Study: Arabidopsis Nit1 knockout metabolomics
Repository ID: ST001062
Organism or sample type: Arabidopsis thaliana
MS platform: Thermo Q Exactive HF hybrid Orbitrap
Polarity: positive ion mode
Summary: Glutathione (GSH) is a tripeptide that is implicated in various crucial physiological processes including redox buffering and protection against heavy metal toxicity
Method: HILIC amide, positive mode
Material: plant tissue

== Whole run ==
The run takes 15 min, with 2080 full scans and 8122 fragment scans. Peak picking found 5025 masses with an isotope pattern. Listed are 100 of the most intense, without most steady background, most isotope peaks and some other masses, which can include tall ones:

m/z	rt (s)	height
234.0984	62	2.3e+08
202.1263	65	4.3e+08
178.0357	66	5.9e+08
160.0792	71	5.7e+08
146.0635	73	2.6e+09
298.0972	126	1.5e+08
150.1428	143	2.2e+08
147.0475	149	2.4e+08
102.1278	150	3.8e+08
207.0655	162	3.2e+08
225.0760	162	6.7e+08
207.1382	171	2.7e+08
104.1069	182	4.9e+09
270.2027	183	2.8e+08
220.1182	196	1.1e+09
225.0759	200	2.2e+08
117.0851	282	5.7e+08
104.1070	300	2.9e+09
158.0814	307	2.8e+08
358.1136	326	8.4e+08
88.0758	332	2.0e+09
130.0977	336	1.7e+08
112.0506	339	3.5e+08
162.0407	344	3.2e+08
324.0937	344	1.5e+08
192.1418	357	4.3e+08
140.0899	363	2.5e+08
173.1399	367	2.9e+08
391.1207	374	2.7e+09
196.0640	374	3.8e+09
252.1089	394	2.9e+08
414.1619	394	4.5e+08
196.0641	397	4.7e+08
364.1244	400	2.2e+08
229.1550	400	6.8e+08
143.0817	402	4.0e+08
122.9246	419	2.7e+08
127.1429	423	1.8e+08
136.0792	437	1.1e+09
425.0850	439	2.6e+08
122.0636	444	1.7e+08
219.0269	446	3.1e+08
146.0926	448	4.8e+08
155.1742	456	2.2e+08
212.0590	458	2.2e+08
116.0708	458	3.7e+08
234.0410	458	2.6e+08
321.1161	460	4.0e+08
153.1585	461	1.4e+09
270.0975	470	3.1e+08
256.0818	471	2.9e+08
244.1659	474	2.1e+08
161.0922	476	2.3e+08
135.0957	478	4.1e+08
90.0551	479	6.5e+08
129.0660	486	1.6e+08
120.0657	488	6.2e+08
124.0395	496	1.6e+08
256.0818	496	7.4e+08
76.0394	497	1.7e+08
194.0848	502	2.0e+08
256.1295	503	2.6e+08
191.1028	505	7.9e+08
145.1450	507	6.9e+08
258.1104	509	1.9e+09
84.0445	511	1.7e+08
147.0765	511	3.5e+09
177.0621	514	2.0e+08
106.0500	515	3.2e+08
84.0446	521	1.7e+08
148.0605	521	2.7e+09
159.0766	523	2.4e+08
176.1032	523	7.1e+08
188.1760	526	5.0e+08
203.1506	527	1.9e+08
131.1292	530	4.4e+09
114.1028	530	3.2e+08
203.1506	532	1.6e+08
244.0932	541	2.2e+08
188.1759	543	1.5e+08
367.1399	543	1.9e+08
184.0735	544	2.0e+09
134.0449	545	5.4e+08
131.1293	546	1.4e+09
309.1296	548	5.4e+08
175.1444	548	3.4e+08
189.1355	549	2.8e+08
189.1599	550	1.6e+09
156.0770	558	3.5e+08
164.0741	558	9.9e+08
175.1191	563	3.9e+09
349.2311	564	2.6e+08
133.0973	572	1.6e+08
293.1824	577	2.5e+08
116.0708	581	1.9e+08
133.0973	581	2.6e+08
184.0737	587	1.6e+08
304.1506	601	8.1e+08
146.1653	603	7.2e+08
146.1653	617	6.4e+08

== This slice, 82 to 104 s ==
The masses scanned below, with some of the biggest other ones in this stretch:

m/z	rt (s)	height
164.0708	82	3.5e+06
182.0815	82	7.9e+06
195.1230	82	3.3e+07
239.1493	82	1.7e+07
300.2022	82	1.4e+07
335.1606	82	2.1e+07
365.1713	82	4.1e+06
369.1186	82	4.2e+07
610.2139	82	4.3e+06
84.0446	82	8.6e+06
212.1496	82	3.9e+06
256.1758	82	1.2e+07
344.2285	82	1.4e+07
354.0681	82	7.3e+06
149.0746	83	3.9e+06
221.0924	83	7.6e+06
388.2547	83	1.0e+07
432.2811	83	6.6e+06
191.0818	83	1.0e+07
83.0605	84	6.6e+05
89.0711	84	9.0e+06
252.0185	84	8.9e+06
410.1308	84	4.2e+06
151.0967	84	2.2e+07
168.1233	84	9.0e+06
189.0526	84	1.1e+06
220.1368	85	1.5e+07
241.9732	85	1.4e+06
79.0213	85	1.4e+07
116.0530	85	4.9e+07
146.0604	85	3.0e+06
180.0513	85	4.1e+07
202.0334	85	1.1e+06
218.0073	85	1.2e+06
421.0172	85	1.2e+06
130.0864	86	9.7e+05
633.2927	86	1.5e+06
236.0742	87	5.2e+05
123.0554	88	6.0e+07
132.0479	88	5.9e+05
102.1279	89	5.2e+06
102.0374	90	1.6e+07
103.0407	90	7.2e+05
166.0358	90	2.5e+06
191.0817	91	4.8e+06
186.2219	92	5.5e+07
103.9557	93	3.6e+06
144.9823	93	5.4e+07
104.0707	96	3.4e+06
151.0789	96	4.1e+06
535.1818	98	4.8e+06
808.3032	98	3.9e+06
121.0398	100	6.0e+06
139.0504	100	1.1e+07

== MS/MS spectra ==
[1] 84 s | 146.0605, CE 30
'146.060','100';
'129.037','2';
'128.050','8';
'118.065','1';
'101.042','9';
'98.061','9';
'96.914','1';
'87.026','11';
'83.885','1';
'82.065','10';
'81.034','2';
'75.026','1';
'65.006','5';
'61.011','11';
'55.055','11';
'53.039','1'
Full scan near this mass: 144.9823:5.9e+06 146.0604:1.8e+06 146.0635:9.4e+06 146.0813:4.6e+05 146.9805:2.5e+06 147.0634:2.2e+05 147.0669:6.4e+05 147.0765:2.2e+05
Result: The ion is C9H8NO+. The spectrum may be mixed.

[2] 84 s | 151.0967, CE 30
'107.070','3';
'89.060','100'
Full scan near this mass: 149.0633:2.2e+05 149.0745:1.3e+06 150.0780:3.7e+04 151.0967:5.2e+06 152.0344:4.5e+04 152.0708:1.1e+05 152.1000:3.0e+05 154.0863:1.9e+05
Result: Likely Triethylene glycol, OCCOCCOCCO (C6H14O4, [M+H]+). Confidence 0.73. Class: Organooxygen compounds.
Possible structures for C6H14O4 [M+H]+ (probability): 0.73 Triethylene glycol, OCCOCCOCCO; 0.27 not listed
Peak assignments: 89.060: C4H9O2+ loss of C2H6O2

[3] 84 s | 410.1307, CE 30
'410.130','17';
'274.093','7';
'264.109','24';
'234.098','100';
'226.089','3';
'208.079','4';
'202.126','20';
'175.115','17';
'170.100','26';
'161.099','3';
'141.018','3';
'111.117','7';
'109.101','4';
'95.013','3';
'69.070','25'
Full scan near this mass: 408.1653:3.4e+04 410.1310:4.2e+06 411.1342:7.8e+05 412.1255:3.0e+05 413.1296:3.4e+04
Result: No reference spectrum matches. Candidate ion formulas, none certain: C16H28NO7S2+ 0.20. Neutral losses: C6H8O6 to 234.098. By mass alone: 111.117 C8H15+, 69.070 C5H9+.

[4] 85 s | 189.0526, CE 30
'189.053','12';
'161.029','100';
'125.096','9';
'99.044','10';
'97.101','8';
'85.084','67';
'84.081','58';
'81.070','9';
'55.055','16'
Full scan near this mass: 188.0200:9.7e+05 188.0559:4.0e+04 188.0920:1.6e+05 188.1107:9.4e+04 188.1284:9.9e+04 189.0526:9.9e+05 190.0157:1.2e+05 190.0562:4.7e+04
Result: Appears at about the same time as scan 2, and together they fit one molecule, C6H14O4, as [M+H]+ there and [M+K]+ here. From this scan alone: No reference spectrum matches. Formula: undetermined. By mass alone: 99.044 C5H7O2+, 84.081 C5H10N+, 81.070 C6H9+, 55.055 C4H7+. Possible markers: 84.081 (lysine or pipecolate immonium).

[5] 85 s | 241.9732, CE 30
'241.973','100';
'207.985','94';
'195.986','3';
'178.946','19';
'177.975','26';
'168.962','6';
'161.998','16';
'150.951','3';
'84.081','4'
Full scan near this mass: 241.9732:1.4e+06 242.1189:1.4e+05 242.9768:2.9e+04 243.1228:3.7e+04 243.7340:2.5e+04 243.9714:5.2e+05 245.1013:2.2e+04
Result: Likely inorganic or metal-containing ion. Confidence 0.80.

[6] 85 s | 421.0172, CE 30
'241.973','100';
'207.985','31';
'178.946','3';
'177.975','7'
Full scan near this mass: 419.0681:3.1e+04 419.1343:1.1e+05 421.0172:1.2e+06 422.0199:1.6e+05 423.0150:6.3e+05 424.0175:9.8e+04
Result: Likely inorganic or metal-containing ion. Confidence 0.80.

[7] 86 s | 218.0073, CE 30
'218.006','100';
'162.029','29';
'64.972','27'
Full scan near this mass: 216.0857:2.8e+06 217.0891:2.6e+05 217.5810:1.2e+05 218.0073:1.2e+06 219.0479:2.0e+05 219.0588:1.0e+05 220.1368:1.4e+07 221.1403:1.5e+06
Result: The ion is C6H13KNOS2+. This ion alone may not settle the call.

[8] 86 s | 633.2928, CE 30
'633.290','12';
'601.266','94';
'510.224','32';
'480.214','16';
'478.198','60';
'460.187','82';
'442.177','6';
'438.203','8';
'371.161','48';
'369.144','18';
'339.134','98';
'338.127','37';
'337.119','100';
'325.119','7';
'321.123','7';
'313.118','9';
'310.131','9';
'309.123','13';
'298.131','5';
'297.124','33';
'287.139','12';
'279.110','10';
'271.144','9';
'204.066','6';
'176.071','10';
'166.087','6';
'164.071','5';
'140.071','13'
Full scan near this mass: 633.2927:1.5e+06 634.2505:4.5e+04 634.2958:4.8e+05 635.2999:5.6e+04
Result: [M+H]+ of C34H40N4O8; best candidate, uncertain: C=CC1=C(C)C(Cc2[nH]c(C3c4[nH]c(CC5NC(=O)C(C)=C5CCO)c(C)c4C(=O)C3C(=O)OC)c(CCC(=O)O)c2C)NC1=O. Confidence 0.67. Class: Tetrapyrroles and derivatives.
Possible structures for C34H40N4O8 [M+H]+ (probability): 0.67 C=CC1=C(C)C(Cc2[nH]c(C3c4[nH]c(CC5NC(=O)C(C)=C5CCO)c(C)c4C(=O)C3C(=O)OC)c(CCC(=O)O)c2C)NC1=O; 0.33 not listed
Peak assignments: 140.071: C7H10NO2+; 164.071: C9H10NO2+; 166.087: C9H12NO2+; 176.071: C10H10NO2+; 204.066: C11H10NO3+; 271.144: C16H19N2O2+; 287.139: C16H19N2O3+; 297.124: C17H17N2O3+; 309.123: C18H17N2O3+; 313.118: C17H17N2O4+; 325.119: C18H17N2O4+; 337.119: C19H17N2O4+; 338.127: C19H18N2O4+•; 339.134: C19H19N2O4+; 369.144: C20H21N2O5+; 371.161: C20H23N2O5+; 438.203: C24H28N3O5+; 442.177: C26H24N3O4+; 460.187: C26H26N3O5+; 478.198: C26H28N3O6+; 480.214: C26H30N3O6+; 510.224: C27H32N3O7+; 601.266: C33H37N4O7+ loss of CH4O; 633.290: precursor

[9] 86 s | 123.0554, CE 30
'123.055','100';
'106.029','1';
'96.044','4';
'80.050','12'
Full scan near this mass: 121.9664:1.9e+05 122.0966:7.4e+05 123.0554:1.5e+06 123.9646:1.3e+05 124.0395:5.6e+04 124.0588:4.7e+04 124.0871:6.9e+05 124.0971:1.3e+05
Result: Likely Nicotinamide, NC(=O)c1cccnc1 or a close isomer (C6H6N2O, [M+H]+). Confidence 0.71. Class: Pyridines and derivatives.
Possible structures for C6H6N2O [M+H]+ (probability): 0.44 Nicotinamide, NC(=O)c1cccnc1; 0.56 not listed
Peak assignments: 80.050: C5H6N+ loss of HNCO; 96.044: C5H6NO+ loss of HCN; 106.029: C6H4NO+ loss of NH3; 123.055: precursor

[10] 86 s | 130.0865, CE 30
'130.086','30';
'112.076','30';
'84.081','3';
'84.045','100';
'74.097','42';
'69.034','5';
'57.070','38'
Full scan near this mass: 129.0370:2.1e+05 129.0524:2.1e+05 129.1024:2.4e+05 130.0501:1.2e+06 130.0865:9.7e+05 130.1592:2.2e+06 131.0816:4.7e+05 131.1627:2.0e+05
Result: Ion C6H12NO2+, likely [M+H]+ of C6H11NO2; structure open. Confidence 0.86. The spectrum may be mixed.
Peak assignments: 57.070: C4H9+ loss of C2H3NO2; 69.034: C4H5O+ loss of C2H7NO; 74.097: C4H12N+ loss of C2O2; 84.045: C4H6NO+ loss of C2H6O; 112.076: C6H10NO+ loss of H2O; 130.086: precursor

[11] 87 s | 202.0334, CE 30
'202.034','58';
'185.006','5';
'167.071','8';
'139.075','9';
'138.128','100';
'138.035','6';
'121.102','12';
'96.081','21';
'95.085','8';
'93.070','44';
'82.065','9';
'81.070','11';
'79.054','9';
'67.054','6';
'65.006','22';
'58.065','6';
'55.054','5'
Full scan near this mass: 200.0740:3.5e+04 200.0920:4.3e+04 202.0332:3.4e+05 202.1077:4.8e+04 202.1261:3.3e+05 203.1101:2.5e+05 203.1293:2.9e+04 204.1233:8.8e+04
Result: Elutes with scan 7, and together they fit one molecule, C6H13NOS2, as [M+K]+ there and [M+Na]+ here. That would make the ion C6H13NNaOS2+.

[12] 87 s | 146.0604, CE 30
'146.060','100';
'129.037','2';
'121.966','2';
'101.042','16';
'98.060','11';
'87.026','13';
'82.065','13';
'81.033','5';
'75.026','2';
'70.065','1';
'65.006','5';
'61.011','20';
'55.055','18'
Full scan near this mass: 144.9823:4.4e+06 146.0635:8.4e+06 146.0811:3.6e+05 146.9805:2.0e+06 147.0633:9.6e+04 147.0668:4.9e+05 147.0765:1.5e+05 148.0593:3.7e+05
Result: Ion formula probably C9H8NO+. The spectrum may be mixed.

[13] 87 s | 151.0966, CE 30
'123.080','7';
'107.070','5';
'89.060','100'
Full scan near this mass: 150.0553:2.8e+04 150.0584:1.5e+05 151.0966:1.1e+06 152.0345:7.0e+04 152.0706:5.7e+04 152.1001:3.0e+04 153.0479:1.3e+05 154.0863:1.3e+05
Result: Likely Triethylene glycol, OCCOCCOCCO (C6H14O4, [M+H]+). Confidence 0.73. Class: Organooxygen compounds.
Possible structures for C6H14O4 [M+H]+ (probability): 0.73 Triethylene glycol, OCCOCCOCCO; 0.27 not listed
Peak assignments: 89.060: C4H9O2+ loss of C2H6O2; 107.070: C4H11O3+ loss of C2H4O

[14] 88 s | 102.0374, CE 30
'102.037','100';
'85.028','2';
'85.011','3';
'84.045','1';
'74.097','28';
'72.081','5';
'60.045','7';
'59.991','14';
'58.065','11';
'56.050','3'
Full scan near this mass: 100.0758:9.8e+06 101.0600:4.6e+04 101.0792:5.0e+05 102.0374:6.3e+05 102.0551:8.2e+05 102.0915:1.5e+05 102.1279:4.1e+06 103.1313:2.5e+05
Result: Ion C4H8NS+, likely [M+H]+ of C4H7NS; structure open. The spectrum may be mixed.

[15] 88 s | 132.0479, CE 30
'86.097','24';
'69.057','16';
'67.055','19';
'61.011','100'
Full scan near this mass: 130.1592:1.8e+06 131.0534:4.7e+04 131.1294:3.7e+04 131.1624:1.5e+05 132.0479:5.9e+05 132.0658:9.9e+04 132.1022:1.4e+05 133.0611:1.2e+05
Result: Ion C5H10NOS+, likely [M+H]+ of C5H9NOS; structure open. Confidence 0.82.
Peak assignments: 61.011: C2H5S+ loss of C3H5NO; 67.055: C5H7+ loss of H3NOS

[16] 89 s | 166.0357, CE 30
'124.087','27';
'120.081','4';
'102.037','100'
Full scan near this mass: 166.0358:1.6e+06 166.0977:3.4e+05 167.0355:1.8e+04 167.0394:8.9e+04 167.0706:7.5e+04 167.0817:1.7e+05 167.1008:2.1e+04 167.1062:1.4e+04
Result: Ion formula probably C5H12NOS2+. Confidence 0.57.
Possible structures for C5H11NOS2 [M+H]+ (probability): 0.19 4-methylsulfinylbutanethioamide, CS(=O)CCCC(N)=S; 0.04 N-[3-[(R)-methylsulfinyl]propyl]methanethioamide, CS(=O)CCCNC=S; 0.03 CCCNC(=S)[S+](C)[O-] (in silico); 0.74 not listed
Peak assignments: 102.037: C4H8NS+ loss of CH4OS

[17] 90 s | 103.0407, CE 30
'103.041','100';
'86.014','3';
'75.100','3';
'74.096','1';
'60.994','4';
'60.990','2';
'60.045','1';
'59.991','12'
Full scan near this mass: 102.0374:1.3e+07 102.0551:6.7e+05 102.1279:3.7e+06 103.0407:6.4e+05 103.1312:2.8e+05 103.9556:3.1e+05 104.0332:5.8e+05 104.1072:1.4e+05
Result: Ion C4H8NS+, likely [M+H]+ of C4H7NS; structure open. The selected precursor is its M+1 isotope peak. Confidence 0.87.

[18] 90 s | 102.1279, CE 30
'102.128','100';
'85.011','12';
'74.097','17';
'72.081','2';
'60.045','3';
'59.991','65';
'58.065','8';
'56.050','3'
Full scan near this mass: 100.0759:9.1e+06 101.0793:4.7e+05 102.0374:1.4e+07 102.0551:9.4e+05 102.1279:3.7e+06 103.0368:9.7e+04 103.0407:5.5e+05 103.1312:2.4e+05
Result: The ion is C6H16N+. The spectrum may be mixed.

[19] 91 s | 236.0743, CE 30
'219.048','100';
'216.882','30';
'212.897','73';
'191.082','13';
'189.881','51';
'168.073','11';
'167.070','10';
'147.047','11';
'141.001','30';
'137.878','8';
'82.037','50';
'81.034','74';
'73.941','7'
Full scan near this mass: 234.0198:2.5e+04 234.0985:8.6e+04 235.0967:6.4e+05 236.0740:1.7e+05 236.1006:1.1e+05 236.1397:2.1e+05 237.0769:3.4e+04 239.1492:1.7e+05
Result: The ion is C12H14NO2S+. A better scan would help confirm this. Much of the strong signal is not assigned to this ion. The spectrum may be mixed.

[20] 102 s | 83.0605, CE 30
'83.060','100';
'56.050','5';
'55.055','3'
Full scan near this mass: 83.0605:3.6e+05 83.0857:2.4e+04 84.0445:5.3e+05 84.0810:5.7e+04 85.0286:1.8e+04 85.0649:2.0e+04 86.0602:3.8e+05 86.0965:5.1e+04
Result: Ion C4H7N2+, likely [M+H]+ of C4H6N2; structure open. Confidence 0.93.
Possible structures for C4H6N2 [M+H]+ (probability): 0.09 Fomepizole, Cc1cn[nH]c1; 0.05 4-methylimidazole, Cc1cnc[nH]1; 0.04 N-methylpyrazole, Cn1cccn1; 0.03 5-methyl-1H-pyrazole, Cc1ccn[nH]1; 0.03 1-Methylimidazole, Cn1ccnc1; 0.76 not listed
Peak assignments: 56.050: C3H6N+ loss of HCN; 83.060: precursor

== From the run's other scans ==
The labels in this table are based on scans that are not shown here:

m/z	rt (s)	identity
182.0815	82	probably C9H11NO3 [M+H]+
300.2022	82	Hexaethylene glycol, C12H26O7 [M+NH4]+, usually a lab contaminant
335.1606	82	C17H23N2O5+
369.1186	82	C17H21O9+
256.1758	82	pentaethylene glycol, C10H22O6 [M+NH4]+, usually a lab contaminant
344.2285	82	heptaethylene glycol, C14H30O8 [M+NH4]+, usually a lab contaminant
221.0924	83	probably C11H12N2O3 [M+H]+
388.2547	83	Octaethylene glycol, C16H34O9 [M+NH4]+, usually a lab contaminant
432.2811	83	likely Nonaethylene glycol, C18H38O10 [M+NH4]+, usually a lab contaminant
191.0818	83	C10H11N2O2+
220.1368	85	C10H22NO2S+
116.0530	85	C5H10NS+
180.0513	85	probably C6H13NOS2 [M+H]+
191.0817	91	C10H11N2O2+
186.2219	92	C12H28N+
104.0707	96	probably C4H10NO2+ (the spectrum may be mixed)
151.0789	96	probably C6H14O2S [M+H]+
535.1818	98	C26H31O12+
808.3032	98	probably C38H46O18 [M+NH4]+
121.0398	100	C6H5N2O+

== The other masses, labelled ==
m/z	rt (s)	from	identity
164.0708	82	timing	probably [M+H-H2O]+ of the molecule that gives 182.0815 (C9H11NO3)
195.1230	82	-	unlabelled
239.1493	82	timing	probably [M+H]+ of the molecule that gives 256.1758 (pentaethylene glycol), usually a lab contaminant
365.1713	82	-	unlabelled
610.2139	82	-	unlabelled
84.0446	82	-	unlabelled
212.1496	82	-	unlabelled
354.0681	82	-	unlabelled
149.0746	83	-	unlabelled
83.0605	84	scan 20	probably C4H6N2 [M+H]+
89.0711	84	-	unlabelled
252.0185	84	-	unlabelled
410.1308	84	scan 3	unlabelled
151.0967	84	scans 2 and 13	likely Triethylene glycol, C6H14O4 [M+H]+, usually a lab contaminant
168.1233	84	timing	probably [M+NH4]+ of the molecule that gives 151.0967 (likely Triethylene glycol), usually a lab contaminant
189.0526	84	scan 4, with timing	probably [M+K]+ of the molecule that gives 151.0967 (likely Triethylene glycol), usually a lab contaminant
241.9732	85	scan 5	probably an inorganic or metal-containing ion
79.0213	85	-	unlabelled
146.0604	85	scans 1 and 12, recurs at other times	probably C9H8NO+ (the spectrum may be mixed) (perhaps background, or a peak's tail)
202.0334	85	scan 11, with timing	probably [M+Na]+ of the molecule that gives 180.0513 (C6H13NOS2)
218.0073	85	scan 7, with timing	probably [M+K]+ of the molecule that gives 180.0513 (C6H13NOS2)
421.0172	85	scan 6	probably an inorganic or metal-containing ion
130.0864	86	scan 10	probably C6H11NO2 [M+H]+ (the spectrum may be mixed)
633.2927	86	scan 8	tentatively C=CC1=C(C)C(Cc2[nH]c(C3c4[nH]c(CC5NC(=O)C(C)=C5CCO)c(C)c4C(=O)C3C(=O)OC)c(CCC(=O)O)c2C)NC1=O, C34H40N4O8 [M+H]+
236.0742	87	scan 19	probably C12H14NO2S+ (the spectrum may be mixed)
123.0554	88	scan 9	likely Nicotinamide or an isomer, C6H6N2O [M+H]+
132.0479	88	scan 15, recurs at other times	probably C5H9NOS [M+H]+ (perhaps background, or a peak's tail)
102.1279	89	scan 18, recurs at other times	probably C6H16N+ (the spectrum may be mixed) (perhaps background, or a peak's tail)
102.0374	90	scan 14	probably C4H7NS [M+H]+ (the spectrum may be mixed)
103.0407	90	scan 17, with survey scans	probably an isotope peak of 102.0374
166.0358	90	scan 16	tentatively C5H12NOS2+
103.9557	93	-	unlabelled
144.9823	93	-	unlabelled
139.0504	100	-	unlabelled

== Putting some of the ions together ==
- At 82 s, 2 masses probably come from one molecule, C9H11NO3: 182.0815 [M+H]+ and 164.0708 [M+H-H2O]+.
- At 82 s, 2 masses probably come from one molecule, pentaethylene glycol (C10H22O6), usually a lab contaminant: 256.1758 [M+NH4]+ and 239.1493 [M+H]+.
- At 84 s, 3 masses probably come from one molecule, likely Triethylene glycol (C6H14O4), usually a lab contaminant: 151.0967 [M+H]+, 168.1233 [M+NH4]+ and 189.0526 [M+K]+.
- At 85 s, 3 masses probably come from one molecule, C6H13NOS2: 180.0513 [M+H]+, 202.0334 [M+Na]+ and 218.0073 [M+K]+.